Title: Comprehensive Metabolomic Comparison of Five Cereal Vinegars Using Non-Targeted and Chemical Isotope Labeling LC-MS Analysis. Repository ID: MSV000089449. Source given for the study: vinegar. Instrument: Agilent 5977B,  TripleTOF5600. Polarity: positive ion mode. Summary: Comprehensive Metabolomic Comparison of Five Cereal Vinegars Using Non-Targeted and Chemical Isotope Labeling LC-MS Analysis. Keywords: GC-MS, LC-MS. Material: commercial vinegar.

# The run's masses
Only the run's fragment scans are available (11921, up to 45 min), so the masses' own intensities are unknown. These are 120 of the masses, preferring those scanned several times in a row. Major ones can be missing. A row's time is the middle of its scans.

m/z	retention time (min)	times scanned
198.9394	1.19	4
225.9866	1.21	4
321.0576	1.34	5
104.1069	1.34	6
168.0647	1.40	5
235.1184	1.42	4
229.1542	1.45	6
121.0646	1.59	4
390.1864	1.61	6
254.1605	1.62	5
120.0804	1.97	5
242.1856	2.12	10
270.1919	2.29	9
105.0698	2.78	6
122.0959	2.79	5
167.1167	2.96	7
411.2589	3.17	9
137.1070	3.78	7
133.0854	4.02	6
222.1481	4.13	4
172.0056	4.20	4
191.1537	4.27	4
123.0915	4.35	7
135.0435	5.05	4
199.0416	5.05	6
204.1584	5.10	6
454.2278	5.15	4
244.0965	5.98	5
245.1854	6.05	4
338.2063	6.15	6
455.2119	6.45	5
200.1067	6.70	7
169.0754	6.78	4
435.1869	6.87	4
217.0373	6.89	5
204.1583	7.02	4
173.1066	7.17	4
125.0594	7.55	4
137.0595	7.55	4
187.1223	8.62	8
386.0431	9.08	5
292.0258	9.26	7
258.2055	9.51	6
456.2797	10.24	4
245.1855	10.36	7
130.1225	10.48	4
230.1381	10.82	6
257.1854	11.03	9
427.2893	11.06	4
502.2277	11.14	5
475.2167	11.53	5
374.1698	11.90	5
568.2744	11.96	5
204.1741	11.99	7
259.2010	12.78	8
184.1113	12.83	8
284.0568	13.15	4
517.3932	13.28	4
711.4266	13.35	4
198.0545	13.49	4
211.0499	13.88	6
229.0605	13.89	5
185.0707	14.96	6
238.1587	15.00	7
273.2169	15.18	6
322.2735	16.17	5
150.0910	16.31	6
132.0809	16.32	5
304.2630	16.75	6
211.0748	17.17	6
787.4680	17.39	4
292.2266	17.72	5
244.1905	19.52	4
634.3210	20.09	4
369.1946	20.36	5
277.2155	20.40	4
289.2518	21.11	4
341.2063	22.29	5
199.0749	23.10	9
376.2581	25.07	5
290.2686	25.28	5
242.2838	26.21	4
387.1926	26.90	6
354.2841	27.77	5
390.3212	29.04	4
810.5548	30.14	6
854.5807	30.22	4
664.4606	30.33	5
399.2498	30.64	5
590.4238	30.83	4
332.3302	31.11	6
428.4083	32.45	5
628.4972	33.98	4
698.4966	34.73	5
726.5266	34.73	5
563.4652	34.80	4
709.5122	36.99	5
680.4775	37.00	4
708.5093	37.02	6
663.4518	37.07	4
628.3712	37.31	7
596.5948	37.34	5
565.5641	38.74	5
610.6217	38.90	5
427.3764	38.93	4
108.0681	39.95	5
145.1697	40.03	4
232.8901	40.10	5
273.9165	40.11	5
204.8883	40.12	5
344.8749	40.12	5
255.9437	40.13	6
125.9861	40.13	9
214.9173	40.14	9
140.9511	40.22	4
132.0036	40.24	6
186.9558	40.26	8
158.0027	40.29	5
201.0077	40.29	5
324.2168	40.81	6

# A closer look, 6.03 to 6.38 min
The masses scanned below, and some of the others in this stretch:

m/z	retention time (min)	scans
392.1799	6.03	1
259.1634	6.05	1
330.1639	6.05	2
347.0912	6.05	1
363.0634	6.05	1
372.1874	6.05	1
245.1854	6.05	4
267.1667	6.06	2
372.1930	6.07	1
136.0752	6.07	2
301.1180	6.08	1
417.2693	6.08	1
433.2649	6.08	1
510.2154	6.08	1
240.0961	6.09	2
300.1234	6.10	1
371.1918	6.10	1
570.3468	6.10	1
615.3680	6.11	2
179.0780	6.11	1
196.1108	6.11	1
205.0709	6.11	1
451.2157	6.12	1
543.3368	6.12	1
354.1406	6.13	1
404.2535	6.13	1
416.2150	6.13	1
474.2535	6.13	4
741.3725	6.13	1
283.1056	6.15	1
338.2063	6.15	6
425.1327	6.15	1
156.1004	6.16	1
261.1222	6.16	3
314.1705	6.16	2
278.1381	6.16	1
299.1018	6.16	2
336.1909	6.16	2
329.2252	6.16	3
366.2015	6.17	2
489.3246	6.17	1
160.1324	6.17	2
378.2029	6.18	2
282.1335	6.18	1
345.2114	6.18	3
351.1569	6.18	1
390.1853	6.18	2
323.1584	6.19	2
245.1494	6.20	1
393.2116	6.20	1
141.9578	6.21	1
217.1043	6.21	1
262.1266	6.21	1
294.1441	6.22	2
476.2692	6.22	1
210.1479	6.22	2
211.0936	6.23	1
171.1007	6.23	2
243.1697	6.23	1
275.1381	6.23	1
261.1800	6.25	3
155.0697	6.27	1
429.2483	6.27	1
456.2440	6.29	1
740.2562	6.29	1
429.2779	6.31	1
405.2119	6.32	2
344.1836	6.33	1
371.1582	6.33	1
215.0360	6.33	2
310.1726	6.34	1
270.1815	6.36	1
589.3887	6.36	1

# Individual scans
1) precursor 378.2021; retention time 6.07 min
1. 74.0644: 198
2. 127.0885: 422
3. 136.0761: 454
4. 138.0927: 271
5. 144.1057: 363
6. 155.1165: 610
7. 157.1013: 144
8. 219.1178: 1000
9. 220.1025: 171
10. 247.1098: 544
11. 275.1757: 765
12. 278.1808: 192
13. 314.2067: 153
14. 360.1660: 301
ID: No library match. Formula: undetermined. By mass alone: 157.1013 C12H13+.

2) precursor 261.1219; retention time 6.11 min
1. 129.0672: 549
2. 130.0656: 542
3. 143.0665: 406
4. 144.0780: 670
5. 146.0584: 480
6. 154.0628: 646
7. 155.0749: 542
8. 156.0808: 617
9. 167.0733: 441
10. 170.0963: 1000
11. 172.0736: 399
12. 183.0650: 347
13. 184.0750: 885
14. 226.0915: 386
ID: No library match. Candidate ion formulas, none certain: C14H17N2O3+, score 0.57. The first would be C14H16N2O3 as [M+H]+. Assuming C14H17N2O3+: fragments: 184.0750 C12H10NO+, 170.0963 C12H12N+, 156.0808 C11H10N+, 130.0656 C9H8N+.

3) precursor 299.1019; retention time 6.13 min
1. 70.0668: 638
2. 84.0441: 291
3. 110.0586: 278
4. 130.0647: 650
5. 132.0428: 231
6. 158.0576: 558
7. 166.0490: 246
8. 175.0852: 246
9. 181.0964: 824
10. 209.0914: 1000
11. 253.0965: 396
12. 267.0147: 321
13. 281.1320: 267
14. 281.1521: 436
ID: Likely formula C16H14N2O4 ([M+H]+, ion C16H15N2O4+).

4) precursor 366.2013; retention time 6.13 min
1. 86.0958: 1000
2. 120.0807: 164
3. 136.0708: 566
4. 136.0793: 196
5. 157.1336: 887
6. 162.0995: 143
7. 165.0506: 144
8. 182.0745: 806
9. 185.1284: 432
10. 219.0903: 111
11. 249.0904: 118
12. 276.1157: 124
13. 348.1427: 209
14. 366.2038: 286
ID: Likely formula C18H27N3O5 ([M+H]+, ion C18H28N3O5+). Confidence 0.98. Class: Polypeptides.
Assigned peaks: 86.0958: C5H12N+; 120.0807: C8H10N+; 136.0708: C3H10N3O3+; 157.1336: C8H17N2O+; 165.0506: C4H9N2O5+; 185.1284: C9H17N2O2+ (loss of C9H11NO3); 219.0903: C15H11N2+; 366.2038: C18H28N3O5+ (precursor)

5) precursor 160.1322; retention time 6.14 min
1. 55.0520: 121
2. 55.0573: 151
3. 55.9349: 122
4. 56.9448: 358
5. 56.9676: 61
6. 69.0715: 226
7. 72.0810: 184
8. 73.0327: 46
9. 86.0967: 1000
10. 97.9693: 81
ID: Composition C8H18NO2+; not identified further. Confidence 1.00. Class: Carboxylic acids and derivatives.
Assigned peaks: 72.0810: C4H10N+ (loss of C4H8O2); 86.0967: C5H12N+ (loss of C3H6O2)

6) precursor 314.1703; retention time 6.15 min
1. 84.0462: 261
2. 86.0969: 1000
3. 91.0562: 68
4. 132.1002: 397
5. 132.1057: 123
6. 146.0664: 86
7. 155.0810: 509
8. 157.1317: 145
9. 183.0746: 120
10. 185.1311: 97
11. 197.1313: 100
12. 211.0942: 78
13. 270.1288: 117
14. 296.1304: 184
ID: Likely formula C14H23N3O5 ([M+H]+, ion C14H24N3O5+). Confidence 0.86. Class: Carboxylic acids and derivatives.
Assigned peaks: 86.0969: C5H12N+; 155.0810: C7H11N2O2+ (loss of C7H13NO3)

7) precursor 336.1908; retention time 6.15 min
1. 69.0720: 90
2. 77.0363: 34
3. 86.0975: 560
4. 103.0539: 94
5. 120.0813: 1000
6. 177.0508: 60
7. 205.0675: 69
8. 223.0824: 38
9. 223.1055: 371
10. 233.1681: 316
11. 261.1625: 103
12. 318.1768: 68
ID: [M+H]+ of C17H25N3O4; a weak lead is Leu-Phe-Gly, CC(C)CC(N)C(=O)NC(Cc1ccccc1)C(=O)NCC(=O)O or something close to it. Confidence 0.52. Class: Polypeptides. A better scan would help confirm this.
Chance of each structure for C17H25N3O4 [M+H]+: Leu-Phe-Gly, CC(C)CC(N)C(=O)NC(Cc1ccccc1)C(=O)NCC(=O)O: 34%; Ile-Phe-Gly, CCC(C)C(N)C(=O)NC(Cc1ccccc1)C(=O)NCC(=O)O: 6%; other: 60%
Assigned peaks: 86.0975: C5H12N+; 103.0539: C8H7+; 120.0813: C8H10N+

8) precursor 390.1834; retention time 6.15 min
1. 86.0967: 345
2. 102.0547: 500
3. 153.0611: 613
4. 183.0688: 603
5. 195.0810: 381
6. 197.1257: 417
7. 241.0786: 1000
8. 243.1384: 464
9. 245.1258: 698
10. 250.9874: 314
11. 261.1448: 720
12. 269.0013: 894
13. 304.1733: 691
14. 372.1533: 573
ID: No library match. Formula: undetermined. By mass alone: 102.0547 C4H8NO2+, 86.0967 C5H12N+.

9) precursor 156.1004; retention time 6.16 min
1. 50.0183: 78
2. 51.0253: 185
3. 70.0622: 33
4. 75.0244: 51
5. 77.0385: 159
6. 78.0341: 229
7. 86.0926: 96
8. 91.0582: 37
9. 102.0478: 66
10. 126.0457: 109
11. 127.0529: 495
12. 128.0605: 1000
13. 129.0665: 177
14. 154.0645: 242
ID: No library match. Formula: undetermined.

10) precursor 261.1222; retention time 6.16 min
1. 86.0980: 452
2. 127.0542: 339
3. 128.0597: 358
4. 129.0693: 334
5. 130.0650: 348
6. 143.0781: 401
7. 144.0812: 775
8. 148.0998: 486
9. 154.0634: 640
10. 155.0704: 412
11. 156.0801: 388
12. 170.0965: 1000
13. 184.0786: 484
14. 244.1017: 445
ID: Likely formula C14H16N2O3 ([M+H]+, ion C14H17N2O3+). Confidence 0.95.
Assigned peaks: 127.0542: C10H7+ (loss of C4H10N2O3); 129.0693: C10H9+ (loss of C4H8N2O3); 130.0650: C9H8N+ (loss of C5H9NO3); 144.0812: C10H10N+ (loss of C4H7NO3); 148.0998: C9H12N2+•; 154.0634: C8H10O3+•; 155.0704: C8H11O3+ (loss of C6H6N2); 156.0801: C11H10N+ (loss of C3H7NO3); 170.0965: C12H12N+ (loss of C2H5NO3)

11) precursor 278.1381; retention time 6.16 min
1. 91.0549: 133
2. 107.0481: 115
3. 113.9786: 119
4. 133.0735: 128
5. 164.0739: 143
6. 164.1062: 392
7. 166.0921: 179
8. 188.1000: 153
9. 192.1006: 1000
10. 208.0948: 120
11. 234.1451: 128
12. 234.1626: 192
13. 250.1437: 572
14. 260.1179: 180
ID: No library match. Formula: undetermined. Losses from the precursor: CO to 250.1437. By mass alone: 91.0549 C7H7+.

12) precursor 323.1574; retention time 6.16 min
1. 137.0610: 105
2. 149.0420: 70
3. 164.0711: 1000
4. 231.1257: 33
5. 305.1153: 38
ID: Tentative composition C16H23N2O5+. A better scan would help confirm this. Confidence 0.60.
Assigned peaks: 164.0711: C9H10NO2+ (loss of C7H13NO3)

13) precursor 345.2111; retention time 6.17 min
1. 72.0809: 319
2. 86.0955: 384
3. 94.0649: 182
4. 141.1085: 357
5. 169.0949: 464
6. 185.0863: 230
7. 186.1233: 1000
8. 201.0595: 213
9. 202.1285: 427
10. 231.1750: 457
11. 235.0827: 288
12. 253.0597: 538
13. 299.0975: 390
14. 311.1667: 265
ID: Tentative composition C15H29N4O5+. A better scan would help confirm this.

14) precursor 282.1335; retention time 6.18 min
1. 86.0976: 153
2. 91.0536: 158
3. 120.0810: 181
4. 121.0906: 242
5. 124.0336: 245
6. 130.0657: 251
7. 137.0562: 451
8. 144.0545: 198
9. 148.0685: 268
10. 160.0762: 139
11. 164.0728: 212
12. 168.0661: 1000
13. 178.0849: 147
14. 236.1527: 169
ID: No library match. Formula: undetermined. Losses from the precursor: C6H10O5 to 120.0810. By mass alone: 130.0657 C9H8N+, 120.0810 C8H10N+, 86.0976 C5H12N+.

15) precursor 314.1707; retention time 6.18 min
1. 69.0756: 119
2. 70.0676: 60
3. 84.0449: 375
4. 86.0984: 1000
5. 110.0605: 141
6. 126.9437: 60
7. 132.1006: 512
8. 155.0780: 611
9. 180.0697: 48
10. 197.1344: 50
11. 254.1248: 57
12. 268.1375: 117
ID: Tentative composition C14H24N3O5+. A better scan would help confirm this.

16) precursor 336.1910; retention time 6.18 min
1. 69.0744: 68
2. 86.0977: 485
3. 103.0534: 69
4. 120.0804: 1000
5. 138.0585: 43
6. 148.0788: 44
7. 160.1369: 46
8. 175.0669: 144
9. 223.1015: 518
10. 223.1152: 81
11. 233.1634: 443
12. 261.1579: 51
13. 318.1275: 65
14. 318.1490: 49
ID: [M+H]+ of C17H25N3O4; a weak lead is Leu-Phe-Gly, CC(C)CC(N)C(=O)NC(Cc1ccccc1)C(=O)NCC(=O)O or something close to it. Confidence 0.51. Class: Polypeptides. A better scan would help confirm this.
Chance of each structure for C17H25N3O4 [M+H]+: Leu-Phe-Gly, CC(C)CC(N)C(=O)NC(Cc1ccccc1)C(=O)NCC(=O)O: 31%; Ile-Phe-Gly, CCC(C)C(N)C(=O)NC(Cc1ccccc1)C(=O)NCC(=O)O: 5%; other: 64%
Assigned peaks: 103.0534: C8H7+; 120.0804: C8H10N+; 233.1634: C14H21N2O+ (loss of C3H5NO3)

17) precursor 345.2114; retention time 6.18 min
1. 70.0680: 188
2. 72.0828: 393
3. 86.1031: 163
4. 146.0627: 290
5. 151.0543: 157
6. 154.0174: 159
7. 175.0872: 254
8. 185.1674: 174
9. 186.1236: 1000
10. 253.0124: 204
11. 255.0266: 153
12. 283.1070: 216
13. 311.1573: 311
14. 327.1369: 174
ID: Composition C15H29N4O5+; not identified further. A better scan would help confirm this.

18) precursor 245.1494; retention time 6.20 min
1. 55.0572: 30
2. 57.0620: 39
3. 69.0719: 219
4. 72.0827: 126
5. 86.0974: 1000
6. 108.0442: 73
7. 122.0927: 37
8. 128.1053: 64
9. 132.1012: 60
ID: Likely formula C11H20N2O4 ([M+H]+, ion C11H21N2O4+). Confidence 0.73. Class: Carboxylic acids and derivatives. A better scan would help confirm this.
Chance of each structure for C11H20N2O4 [M+H]+: CC(C)CC(N)C(=O)N1CC(O)CC1C(=O)O: 7%; isoleucyl-hydroxyproline, CCC(C)C(N)C(=O)N1CC(O)CC1C(=O)O: 5%; other: 88%
Assigned peaks: 86.0974: C5H12N+ (loss of C6H9NO4); 108.0442: C6H6NO+; 132.1012: C6H14NO2+ (loss of C5H7NO2)

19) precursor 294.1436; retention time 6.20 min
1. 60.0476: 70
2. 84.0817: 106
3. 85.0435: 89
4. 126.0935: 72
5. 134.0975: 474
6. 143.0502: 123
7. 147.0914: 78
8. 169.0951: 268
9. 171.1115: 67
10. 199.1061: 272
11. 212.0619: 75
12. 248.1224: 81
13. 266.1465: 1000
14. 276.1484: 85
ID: Tentative composition C14H20N3O4+. This spectrum alone may not be enough to confirm it.

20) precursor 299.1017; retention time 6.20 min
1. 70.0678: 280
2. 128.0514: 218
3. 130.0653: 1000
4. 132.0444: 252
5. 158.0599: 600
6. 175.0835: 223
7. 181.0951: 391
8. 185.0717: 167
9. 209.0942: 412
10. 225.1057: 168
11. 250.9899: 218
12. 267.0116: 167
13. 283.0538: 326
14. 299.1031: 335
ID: Composition C16H15N2O4+; not identified further. A better scan would help confirm this.

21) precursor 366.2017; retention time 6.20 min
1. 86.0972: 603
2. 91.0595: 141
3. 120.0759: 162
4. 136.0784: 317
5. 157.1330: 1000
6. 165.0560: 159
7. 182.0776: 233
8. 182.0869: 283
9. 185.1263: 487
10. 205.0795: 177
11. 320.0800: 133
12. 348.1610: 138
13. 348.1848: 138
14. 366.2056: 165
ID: Likely formula C18H27N3O5 ([M+H]+, ion C18H28N3O5+). Confidence 0.91. Class: Polypeptides. A better scan would help confirm this.
Assigned peaks: 86.0972: C5H12N+; 120.0759: C3H10N3O2+; 157.1330: C8H17N2O+; 182.0776: C4H12N3O5+ (loss of C14H16); 366.2056: C18H28N3O5+ (precursor)

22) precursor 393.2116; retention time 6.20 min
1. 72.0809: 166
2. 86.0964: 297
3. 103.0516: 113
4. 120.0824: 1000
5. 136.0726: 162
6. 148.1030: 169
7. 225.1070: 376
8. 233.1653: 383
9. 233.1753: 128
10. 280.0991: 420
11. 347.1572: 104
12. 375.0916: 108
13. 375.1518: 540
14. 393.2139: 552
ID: Tentative composition C19H29N4O5+.

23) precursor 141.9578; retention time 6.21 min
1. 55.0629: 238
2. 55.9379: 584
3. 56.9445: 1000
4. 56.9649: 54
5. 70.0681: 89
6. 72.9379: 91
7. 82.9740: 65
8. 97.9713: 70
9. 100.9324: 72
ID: Reads as inorganic or metal-containing ion. Confidence 0.80.

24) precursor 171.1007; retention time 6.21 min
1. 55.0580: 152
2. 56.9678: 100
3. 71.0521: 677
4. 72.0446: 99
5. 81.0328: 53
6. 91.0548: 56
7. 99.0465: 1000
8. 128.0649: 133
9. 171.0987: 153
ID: Composition C9H15O3+; not identified further. A better scan would help confirm this. Much of the strong signal is not assigned to this ion.

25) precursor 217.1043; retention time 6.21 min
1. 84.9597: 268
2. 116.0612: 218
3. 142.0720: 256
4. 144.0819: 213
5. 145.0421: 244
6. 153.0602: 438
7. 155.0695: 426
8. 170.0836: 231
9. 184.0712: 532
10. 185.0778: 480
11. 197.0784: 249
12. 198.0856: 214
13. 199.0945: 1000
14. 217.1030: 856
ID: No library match. Candidate ion formulas, none certain: C8H18NaO5+, score 0.30. Losses from the precursor: H2O to 199.0945, CH4O to 185.0778, C2H5NO2 to 142.0720.

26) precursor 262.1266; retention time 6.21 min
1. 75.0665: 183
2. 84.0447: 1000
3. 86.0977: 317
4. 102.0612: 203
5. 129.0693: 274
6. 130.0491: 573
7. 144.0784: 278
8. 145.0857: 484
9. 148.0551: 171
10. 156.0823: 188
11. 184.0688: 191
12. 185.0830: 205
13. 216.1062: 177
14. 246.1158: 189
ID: Likely formula C14H16N2O3 ([M+H]+, ion C14H17N2O3+). What was isolated is the M+1 isotope of that ion. Confidence 0.88.

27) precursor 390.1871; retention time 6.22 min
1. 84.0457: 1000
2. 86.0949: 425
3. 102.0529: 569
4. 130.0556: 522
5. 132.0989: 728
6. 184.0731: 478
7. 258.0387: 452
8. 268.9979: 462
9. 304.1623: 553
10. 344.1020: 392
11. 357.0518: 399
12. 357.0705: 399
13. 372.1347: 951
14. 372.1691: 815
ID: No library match. Formula: undetermined.

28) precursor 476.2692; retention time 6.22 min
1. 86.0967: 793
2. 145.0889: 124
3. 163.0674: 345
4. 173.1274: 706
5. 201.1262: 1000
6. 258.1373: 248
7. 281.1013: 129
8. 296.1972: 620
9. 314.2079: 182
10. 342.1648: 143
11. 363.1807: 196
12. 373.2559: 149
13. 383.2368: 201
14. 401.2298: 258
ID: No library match. Formula: undetermined. By mass alone: 86.0967 C5H12N+.

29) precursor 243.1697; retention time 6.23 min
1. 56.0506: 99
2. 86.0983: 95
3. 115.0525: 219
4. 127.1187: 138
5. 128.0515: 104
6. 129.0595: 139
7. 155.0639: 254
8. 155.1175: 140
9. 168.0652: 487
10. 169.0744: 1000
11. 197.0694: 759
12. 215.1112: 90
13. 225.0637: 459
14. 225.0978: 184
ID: Composition C12H23N2O3+; not identified further. This ion alone may not settle the call. Much of the strong signal is not assigned to this ion.

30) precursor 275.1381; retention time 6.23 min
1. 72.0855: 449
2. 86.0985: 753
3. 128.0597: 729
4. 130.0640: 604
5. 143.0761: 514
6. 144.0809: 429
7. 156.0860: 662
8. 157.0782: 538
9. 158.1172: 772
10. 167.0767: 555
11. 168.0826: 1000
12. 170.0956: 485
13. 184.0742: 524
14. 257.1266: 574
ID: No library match. Formula: undetermined. By mass alone: 144.0809 C10H10N+.

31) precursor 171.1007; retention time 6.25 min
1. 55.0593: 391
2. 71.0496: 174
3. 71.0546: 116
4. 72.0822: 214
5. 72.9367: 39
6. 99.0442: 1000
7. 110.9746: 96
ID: Composition C9H15O3+; not identified further. Confidence 0.98.
Assigned peaks: 71.0496: C4H7O+ (loss of C5H8O2); 99.0442: C5H7O2+ (loss of C4H8O)

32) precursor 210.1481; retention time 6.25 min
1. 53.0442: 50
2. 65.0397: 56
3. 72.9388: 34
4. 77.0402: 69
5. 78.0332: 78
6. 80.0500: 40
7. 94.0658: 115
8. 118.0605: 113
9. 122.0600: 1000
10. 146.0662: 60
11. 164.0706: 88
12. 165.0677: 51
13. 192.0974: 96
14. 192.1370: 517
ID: Tentative composition C12H20NO2+. This spectrum alone may not be enough to confirm it. Confidence 0.51.
Assigned peaks: 65.0397: C5H5+ (loss of C7H15NO2); 78.0332: C5H4N+ (loss of C7H16O2); 94.0658: C6H8N+ (loss of C6H12O2); 122.0600: C7H8NO+ (loss of C5H12O)

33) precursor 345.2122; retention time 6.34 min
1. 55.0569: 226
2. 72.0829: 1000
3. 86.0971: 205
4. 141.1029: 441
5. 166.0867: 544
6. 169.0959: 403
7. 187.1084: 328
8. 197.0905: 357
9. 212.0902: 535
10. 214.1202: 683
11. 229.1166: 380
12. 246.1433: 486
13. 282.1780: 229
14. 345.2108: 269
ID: Composition C15H29N4O5+; not identified further. Confidence 1.00. Class: Polypeptides.
Assigned peaks: 86.0971: C5H12N+; 141.1029: C7H13N2O+; 166.0867: C9H12NO2+ (loss of C6H17N3O3); 187.1084: C8H15N2O3+ (loss of C7H14N2O2); 212.0902: C8H12N4O3+•; 246.1433: C10H20N3O4+ (loss of C5H9NO); 345.2108: C15H29N4O5+ (precursor)

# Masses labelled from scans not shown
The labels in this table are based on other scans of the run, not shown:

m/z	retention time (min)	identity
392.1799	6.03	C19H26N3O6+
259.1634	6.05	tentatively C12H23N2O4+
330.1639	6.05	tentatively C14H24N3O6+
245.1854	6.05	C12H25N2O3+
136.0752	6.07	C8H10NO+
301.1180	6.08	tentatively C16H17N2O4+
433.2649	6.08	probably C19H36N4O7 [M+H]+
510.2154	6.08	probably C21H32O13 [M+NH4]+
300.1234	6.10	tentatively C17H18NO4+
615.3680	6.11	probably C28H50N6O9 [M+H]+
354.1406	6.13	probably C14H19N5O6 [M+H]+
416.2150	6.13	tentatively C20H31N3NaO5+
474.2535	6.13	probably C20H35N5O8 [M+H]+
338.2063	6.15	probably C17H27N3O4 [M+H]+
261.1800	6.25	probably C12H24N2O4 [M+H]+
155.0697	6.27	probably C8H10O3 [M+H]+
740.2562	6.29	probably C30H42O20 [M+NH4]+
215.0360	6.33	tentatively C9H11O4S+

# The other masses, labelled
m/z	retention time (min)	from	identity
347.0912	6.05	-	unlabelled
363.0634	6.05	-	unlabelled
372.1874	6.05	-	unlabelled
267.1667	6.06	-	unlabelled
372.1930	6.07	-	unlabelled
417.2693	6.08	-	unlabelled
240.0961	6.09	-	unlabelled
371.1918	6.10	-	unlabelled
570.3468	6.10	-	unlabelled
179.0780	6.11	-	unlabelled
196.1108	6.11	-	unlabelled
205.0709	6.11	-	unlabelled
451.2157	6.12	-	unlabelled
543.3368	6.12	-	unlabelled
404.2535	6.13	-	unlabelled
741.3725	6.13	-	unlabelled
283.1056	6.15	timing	probably [M+K]+ of the molecule that gives 245.1494 (C11H20N2O4)
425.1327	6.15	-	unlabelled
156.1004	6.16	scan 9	unlabelled
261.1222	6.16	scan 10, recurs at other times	probably C14H16N2O3 [M+H]+ (perhaps background, or a peak's tail)
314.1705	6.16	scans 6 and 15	probably C14H23N3O5 [M+H]+
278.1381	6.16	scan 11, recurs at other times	unlabelled (perhaps background, or a peak's tail)
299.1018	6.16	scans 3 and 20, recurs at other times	probably C16H14N2O4 [M+H]+ (perhaps background, or a peak's tail)
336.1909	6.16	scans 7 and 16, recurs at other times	tentatively Leu-Phe-Gly or an isomer, C17H25N3O4 [M+H]+ (perhaps background, or a peak's tail)
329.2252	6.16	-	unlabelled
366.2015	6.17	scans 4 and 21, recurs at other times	probably C18H27N3O5 [M+H]+ (perhaps background, or a peak's tail)
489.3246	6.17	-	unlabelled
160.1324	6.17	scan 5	C8H18NO2+
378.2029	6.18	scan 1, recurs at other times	unlabelled (perhaps background, or a peak's tail)
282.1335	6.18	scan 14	unlabelled
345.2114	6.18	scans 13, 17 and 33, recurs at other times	tentatively C15H29N4O5+ (perhaps background, or a peak's tail)
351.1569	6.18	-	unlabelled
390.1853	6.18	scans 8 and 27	unlabelled
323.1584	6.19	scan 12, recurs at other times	tentatively C16H23N2O5+ (perhaps background, or a peak's tail)
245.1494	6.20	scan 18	probably C11H20N2O4 [M+H]+
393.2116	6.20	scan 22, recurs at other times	tentatively C19H29N4O5+ (perhaps background, or a peak's tail)
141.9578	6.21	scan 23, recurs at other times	probably an inorganic or metal-containing ion (perhaps background, or a peak's tail)
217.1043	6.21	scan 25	unlabelled
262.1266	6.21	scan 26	perhaps an isotope peak of C14H17N2O3+
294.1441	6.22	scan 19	tentatively C14H20N3O4+
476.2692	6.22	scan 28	unlabelled
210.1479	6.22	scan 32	tentatively C12H20NO2+
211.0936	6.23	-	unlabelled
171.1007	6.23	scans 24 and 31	probably C9H15O3+ (the spectrum may be mixed)
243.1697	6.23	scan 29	probably C12H23N2O3+ (the spectrum may be mixed)
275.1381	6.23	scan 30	unlabelled
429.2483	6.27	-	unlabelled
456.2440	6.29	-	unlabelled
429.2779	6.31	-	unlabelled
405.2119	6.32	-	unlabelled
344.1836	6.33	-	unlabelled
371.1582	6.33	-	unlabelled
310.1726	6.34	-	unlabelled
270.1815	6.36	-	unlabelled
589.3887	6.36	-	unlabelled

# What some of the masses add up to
- At 6.20 min, 2 masses probably come from one molecule, C11H20N2O4: 245.1494 [M+H]+ and 283.1056 [M+K]+.